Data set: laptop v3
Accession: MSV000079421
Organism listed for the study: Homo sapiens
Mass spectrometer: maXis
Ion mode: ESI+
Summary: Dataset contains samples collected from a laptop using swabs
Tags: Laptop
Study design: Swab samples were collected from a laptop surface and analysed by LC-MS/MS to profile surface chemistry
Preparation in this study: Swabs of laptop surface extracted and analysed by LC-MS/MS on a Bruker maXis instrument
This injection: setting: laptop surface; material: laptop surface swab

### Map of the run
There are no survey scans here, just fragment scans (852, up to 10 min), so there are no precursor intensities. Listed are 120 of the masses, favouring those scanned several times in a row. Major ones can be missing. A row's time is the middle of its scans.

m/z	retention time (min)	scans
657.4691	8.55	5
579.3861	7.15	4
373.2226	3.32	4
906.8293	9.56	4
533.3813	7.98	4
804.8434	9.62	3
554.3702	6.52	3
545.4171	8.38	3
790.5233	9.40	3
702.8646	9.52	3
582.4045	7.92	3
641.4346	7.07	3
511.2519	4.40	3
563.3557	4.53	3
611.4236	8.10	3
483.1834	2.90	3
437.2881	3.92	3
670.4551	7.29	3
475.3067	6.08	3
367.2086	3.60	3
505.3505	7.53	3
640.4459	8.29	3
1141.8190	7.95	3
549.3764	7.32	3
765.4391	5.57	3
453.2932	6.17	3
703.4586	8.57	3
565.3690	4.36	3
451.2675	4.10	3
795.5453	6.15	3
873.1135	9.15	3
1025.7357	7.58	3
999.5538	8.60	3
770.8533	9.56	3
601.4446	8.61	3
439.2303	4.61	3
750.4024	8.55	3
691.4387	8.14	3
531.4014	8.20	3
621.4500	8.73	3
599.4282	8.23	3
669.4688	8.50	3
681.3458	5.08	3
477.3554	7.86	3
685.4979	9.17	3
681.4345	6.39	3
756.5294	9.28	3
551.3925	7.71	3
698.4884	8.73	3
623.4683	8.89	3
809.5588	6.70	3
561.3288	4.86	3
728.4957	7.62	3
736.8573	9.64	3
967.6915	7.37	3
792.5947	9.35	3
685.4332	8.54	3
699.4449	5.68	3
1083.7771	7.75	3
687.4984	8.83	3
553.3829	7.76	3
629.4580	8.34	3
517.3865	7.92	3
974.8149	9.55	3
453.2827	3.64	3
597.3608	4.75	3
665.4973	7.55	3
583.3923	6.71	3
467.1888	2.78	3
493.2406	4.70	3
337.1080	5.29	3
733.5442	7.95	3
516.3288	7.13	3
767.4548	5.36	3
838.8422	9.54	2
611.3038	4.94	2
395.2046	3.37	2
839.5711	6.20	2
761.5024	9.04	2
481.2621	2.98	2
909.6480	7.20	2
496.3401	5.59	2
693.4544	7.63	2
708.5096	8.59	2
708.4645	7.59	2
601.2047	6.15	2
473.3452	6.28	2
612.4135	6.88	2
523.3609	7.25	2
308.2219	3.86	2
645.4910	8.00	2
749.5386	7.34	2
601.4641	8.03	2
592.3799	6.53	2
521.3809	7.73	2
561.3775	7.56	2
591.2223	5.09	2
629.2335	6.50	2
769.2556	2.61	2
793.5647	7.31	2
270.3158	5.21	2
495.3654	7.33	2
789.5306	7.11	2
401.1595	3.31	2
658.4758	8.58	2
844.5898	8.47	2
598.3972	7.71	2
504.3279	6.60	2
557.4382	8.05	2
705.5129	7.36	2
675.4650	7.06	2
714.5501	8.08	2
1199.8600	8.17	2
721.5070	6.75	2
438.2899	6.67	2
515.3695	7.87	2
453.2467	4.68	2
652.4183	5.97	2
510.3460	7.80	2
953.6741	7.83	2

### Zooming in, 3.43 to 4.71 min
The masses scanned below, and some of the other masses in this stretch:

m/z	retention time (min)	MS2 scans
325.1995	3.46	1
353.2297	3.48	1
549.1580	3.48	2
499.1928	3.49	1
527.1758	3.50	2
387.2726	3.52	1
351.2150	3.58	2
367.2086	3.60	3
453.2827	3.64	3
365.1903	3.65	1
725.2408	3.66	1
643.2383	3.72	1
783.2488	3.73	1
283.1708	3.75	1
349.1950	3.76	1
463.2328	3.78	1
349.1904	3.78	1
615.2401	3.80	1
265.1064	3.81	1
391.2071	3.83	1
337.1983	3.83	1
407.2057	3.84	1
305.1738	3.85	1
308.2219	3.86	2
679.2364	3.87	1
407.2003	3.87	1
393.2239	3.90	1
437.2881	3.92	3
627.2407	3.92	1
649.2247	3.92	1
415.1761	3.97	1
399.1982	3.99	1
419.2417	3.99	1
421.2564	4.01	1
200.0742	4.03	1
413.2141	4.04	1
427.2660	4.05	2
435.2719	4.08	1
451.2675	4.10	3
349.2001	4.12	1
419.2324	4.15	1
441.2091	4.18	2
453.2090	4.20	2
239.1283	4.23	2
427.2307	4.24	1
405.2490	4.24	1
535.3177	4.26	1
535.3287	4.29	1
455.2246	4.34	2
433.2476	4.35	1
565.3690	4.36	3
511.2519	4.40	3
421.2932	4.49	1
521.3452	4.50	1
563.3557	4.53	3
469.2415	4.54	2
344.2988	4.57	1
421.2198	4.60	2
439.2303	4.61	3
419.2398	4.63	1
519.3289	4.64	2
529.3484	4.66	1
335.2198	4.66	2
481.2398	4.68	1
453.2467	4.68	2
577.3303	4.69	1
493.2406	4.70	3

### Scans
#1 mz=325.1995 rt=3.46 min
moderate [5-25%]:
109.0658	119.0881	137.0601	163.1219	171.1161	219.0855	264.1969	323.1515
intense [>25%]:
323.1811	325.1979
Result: Small ions: 171.1161 C13H15+.

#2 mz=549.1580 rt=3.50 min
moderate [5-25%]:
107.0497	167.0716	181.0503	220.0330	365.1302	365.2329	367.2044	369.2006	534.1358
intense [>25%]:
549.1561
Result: Best ion formula, uncertain: C24H30NaO13+. A better scan would help confirm this.

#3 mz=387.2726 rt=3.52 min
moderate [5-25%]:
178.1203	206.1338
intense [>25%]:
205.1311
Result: The ion is C20H36N4NaO2+. Estimated probability 0.98.
Peak assignments:
m/z 205.1311 C10H18N2NaO+
m/z 178.1203 C9H17NNaO+

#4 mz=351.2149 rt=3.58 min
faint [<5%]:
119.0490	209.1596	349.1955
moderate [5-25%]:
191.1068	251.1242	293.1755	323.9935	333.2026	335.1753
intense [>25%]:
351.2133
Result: Unassigned.

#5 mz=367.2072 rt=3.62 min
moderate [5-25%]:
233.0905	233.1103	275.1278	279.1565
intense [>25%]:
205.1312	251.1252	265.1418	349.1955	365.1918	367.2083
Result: Best ion formula, uncertain: C18H32NaO6+. A better scan would help confirm this.

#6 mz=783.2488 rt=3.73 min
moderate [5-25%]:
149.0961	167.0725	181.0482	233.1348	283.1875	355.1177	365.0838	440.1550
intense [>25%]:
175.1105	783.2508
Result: Best ion formula, uncertain: C37H44NaO17+. This ion alone may not settle the call. Estimated probability 0.66.
Peak assignments:
m/z 783.2508 C37H44NaO17+ precursor
m/z 440.1550 C17H28O13+•
m/z 365.0838 C15H18NaO9+
m/z 355.1177 C20H19O6+
m/z 283.1875 C14H28NaO4+
m/z 181.0482 C7H10NaO4+
m/z 175.1105 C12H15O+
m/z 149.0961 C10H13O+

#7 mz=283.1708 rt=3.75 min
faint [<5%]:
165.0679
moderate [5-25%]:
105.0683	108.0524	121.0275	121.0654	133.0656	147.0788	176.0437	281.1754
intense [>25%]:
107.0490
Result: Ion C19H23O2+, likely [M+H]+ of C19H22O2; structure open. A better scan would help confirm this. Estimated probability 0.73.
Peak assignments:
m/z 133.0656 C9H9O+
m/z 121.0654 C8H9O+
m/z 121.0275 C7H5O2+
m/z 107.0490 C7H7O+

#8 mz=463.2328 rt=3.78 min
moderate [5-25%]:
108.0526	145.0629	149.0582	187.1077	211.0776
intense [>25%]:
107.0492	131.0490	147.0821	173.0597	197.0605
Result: [M+H]+ of C25H34O8; a weak lead is OCC1OC(OC(CCCCc2ccc(O)cc2)CCc2ccc(O)cc2)C(O)C(O)C1O or something close to it. Estimated probability 0.58.
Peak assignments:
m/z 197.0605 C13H9O2+
m/z 173.0597 C11H9O2+
m/z 131.0490 C9H7O+
m/z 107.0492 C7H7O+
Possible structures for C25H34O8 [M+H]+ (probability):
OCC1OC(OC(CCCCc2ccc(O)cc2)CCc2ccc(O)cc2)C(O)C(O)C1O: 20%
other: 80%

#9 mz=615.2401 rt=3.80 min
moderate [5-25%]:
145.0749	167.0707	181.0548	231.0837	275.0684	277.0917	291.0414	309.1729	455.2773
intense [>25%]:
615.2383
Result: Best ion formula, uncertain: C30H40NaO12+. A better scan would help confirm this.

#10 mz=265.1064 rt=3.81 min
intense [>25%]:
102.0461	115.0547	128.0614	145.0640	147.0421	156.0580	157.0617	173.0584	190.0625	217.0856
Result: Ion C14H17O5+, likely [M+H]+ of C14H16O5; structure open.

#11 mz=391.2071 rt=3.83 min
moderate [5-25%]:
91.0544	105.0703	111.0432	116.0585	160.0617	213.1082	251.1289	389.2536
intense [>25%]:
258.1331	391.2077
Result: Best ion formula, uncertain: C20H32NaO6+. A better scan would help confirm this. Much of the strong signal is not assigned to this ion.

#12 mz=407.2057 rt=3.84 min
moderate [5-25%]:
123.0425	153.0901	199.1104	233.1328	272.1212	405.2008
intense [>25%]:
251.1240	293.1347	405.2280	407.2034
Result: Unknown.

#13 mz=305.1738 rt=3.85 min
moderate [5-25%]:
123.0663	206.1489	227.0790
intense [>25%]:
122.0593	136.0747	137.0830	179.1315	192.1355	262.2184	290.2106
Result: Not annotated.

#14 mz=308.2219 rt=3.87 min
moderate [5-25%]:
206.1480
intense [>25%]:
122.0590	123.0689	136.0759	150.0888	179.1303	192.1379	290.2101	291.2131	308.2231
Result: Ion C18H30NO3+, likely [M+H]+ of C18H29NO3; structure open. Estimated probability 0.92. Likely class: Pyridines and derivatives.
Peak assignments:
m/z 308.2231 C18H30NO3+ precursor
m/z 290.2101 C18H28NO2+ (H2O lost)
m/z 192.1379 C12H18NO+
m/z 179.1303 C11H17NO+•
m/z 136.0759 C8H10NO+
m/z 122.0590 C7H8NO+

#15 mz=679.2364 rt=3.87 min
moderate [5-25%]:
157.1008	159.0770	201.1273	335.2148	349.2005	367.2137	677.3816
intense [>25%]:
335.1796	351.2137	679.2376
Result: Best ion formula, uncertain: C34H40NaO13+. This ion alone may not settle the call. Estimated probability 0.70.
Peak assignments:
m/z 679.2376 C34H40NaO13+ precursor
m/z 367.2137 C20H31O6+
m/z 351.2137 C18H32NaO5+
m/z 335.1796 C26H23+
m/z 201.1273 C14H17O+
m/z 159.0770 C9H12NaO+
m/z 157.1008 C12H13+

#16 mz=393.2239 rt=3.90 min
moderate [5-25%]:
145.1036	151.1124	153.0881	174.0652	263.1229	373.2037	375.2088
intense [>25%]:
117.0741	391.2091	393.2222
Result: Small ions: 151.1124 C10H15O+.

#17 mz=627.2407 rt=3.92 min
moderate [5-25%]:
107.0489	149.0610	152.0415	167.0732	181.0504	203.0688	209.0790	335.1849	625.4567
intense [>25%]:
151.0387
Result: No annotation.

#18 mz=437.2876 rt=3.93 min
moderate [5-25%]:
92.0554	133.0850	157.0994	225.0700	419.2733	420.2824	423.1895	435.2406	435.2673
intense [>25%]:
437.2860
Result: Unknown.

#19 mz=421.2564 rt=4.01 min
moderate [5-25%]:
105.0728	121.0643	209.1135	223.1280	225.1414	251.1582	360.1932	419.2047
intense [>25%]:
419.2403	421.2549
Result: Unknown.

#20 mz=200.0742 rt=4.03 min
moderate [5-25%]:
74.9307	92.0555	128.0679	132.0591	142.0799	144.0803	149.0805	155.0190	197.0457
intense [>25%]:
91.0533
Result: The ion is C9H14NO2S+. Estimated probability 0.95. Likely class: Benzene and substituted derivatives.
Peak assignments:
m/z 91.0533 C7H7+

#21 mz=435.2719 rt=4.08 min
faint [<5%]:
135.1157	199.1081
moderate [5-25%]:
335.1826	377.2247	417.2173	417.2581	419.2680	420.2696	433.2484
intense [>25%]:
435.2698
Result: Not annotated.

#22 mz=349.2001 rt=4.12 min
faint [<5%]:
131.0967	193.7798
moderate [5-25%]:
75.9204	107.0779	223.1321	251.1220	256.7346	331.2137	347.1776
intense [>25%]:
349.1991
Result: Best ion formula, uncertain: C20H29O5+. A better scan would help confirm this.

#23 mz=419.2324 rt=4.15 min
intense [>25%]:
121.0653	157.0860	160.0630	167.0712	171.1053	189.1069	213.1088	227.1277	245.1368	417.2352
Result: Small ions: 167.0712 C9H11O3+, 121.0653 C8H9O+.

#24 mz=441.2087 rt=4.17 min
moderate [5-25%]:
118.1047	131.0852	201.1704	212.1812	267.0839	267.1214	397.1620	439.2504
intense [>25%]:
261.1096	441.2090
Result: Best ion formula, uncertain: C20H34NaO9+. This ion alone may not settle the call.

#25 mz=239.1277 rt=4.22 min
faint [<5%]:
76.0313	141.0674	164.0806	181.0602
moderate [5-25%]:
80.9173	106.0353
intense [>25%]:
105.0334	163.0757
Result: Ion C13H19O4+, likely [M+H]+ of C13H18O4; structure open. A better scan would help confirm this. Estimated probability 0.81.
Peak assignments:
m/z 163.0757 C10H11O2+ (C3H8O2 lost)
m/z 105.0334 C7H5O+

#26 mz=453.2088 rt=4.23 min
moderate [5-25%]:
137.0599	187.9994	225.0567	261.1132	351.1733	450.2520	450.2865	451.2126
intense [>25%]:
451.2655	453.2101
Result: Not annotated.

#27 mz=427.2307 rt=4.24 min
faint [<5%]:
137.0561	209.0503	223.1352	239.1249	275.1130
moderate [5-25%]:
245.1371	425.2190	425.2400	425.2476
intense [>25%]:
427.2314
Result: Best ion formula, uncertain: C20H36NaO8+. This ion alone may not settle the call.

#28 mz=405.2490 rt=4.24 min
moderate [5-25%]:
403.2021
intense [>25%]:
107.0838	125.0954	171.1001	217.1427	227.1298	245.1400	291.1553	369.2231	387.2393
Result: Best ion formula, uncertain: C20H37O8+. A better scan would help confirm this.

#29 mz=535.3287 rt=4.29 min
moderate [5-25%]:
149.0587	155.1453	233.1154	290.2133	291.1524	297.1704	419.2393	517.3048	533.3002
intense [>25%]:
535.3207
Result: Unknown.

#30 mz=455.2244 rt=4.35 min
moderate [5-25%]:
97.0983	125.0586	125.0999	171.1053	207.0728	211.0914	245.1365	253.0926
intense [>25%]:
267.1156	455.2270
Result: Best ion formula, uncertain: C21H36NaO9+. A better scan would help confirm this.

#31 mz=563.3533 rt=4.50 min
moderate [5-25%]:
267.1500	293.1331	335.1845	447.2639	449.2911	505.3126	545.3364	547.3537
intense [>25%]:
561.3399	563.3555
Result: Best ion formula, uncertain: C30H52NaO8+. A better scan would help confirm this.

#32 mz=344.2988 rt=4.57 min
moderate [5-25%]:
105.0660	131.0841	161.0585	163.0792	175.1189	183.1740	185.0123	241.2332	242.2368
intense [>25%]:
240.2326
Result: The ion is C19H39N2O3+. Estimated probability 0.98. Likely class: Carboxylic acids and derivatives. What was isolated is the M+1 isotope of that ion.

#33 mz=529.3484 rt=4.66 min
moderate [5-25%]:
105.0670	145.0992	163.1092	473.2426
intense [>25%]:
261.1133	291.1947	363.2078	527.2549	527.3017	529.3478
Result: Best ion formula, uncertain: C30H50NaO6+. A better scan would help confirm this.

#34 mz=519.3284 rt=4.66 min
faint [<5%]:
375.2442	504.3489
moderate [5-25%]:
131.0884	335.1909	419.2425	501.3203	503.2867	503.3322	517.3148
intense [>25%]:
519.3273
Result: Best ion formula, uncertain: C28H48NaO7+. A better scan would help confirm this.

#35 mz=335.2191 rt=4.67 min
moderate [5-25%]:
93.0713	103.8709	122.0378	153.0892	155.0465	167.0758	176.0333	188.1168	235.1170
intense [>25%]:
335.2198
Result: Best ion formula, uncertain: C18H32NaO4+. A better scan would help confirm this.

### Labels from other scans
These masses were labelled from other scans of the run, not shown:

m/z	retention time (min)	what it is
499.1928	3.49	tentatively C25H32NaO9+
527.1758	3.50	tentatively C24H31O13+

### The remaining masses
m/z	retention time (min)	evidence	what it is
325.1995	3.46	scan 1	no label
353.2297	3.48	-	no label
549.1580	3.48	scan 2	tentatively C24H30NaO13+
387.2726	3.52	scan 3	C20H36N4NaO2+
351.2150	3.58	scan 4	no label
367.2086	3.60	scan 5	tentatively C18H32NaO6+
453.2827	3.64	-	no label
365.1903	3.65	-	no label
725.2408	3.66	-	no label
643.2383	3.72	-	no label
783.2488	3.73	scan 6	tentatively C37H44NaO17+
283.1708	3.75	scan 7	probably C19H22O2 [M+H]+
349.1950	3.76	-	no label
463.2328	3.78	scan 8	tentatively OCC1OC(OC(CCCCc2ccc(O)cc2)CCc2ccc(O)cc2)C(O)C(O)C1O or an isomer, C25H34O8 [M+H]+
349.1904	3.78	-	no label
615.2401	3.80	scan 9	tentatively C30H40NaO12+
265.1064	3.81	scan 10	probably C14H16O5 [M+H]+
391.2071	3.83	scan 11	tentatively C20H32NaO6+ (the spectrum may be mixed)
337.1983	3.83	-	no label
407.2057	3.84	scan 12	no label
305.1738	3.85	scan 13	no label
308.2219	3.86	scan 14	probably C18H29NO3 [M+H]+
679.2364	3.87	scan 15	tentatively C34H40NaO13+
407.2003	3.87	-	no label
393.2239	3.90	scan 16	no label
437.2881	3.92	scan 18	no label
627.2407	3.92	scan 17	no label
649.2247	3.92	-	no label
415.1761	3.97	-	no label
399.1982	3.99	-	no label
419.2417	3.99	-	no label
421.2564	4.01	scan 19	no label
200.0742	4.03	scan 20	C9H14NO2S+
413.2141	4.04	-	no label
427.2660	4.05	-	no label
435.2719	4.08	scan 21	no label
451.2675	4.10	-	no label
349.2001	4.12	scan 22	tentatively C20H29O5+
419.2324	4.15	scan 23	no label
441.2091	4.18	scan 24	tentatively C20H34NaO9+
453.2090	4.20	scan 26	no label
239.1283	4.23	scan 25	probably C13H18O4 [M+H]+
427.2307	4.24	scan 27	tentatively C20H36NaO8+
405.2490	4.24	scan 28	tentatively C20H37O8+
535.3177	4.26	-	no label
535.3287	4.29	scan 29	no label
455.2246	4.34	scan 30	tentatively C21H36NaO9+
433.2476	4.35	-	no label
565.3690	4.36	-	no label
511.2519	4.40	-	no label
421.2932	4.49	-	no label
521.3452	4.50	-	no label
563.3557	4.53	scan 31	tentatively C30H52NaO8+
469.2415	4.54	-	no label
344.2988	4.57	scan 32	perhaps an isotope peak of C19H39N2O3+
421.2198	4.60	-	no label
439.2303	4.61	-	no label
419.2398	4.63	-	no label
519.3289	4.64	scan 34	tentatively C28H48NaO7+
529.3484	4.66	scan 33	tentatively C30H50NaO6+
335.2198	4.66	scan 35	tentatively C18H32NaO4+
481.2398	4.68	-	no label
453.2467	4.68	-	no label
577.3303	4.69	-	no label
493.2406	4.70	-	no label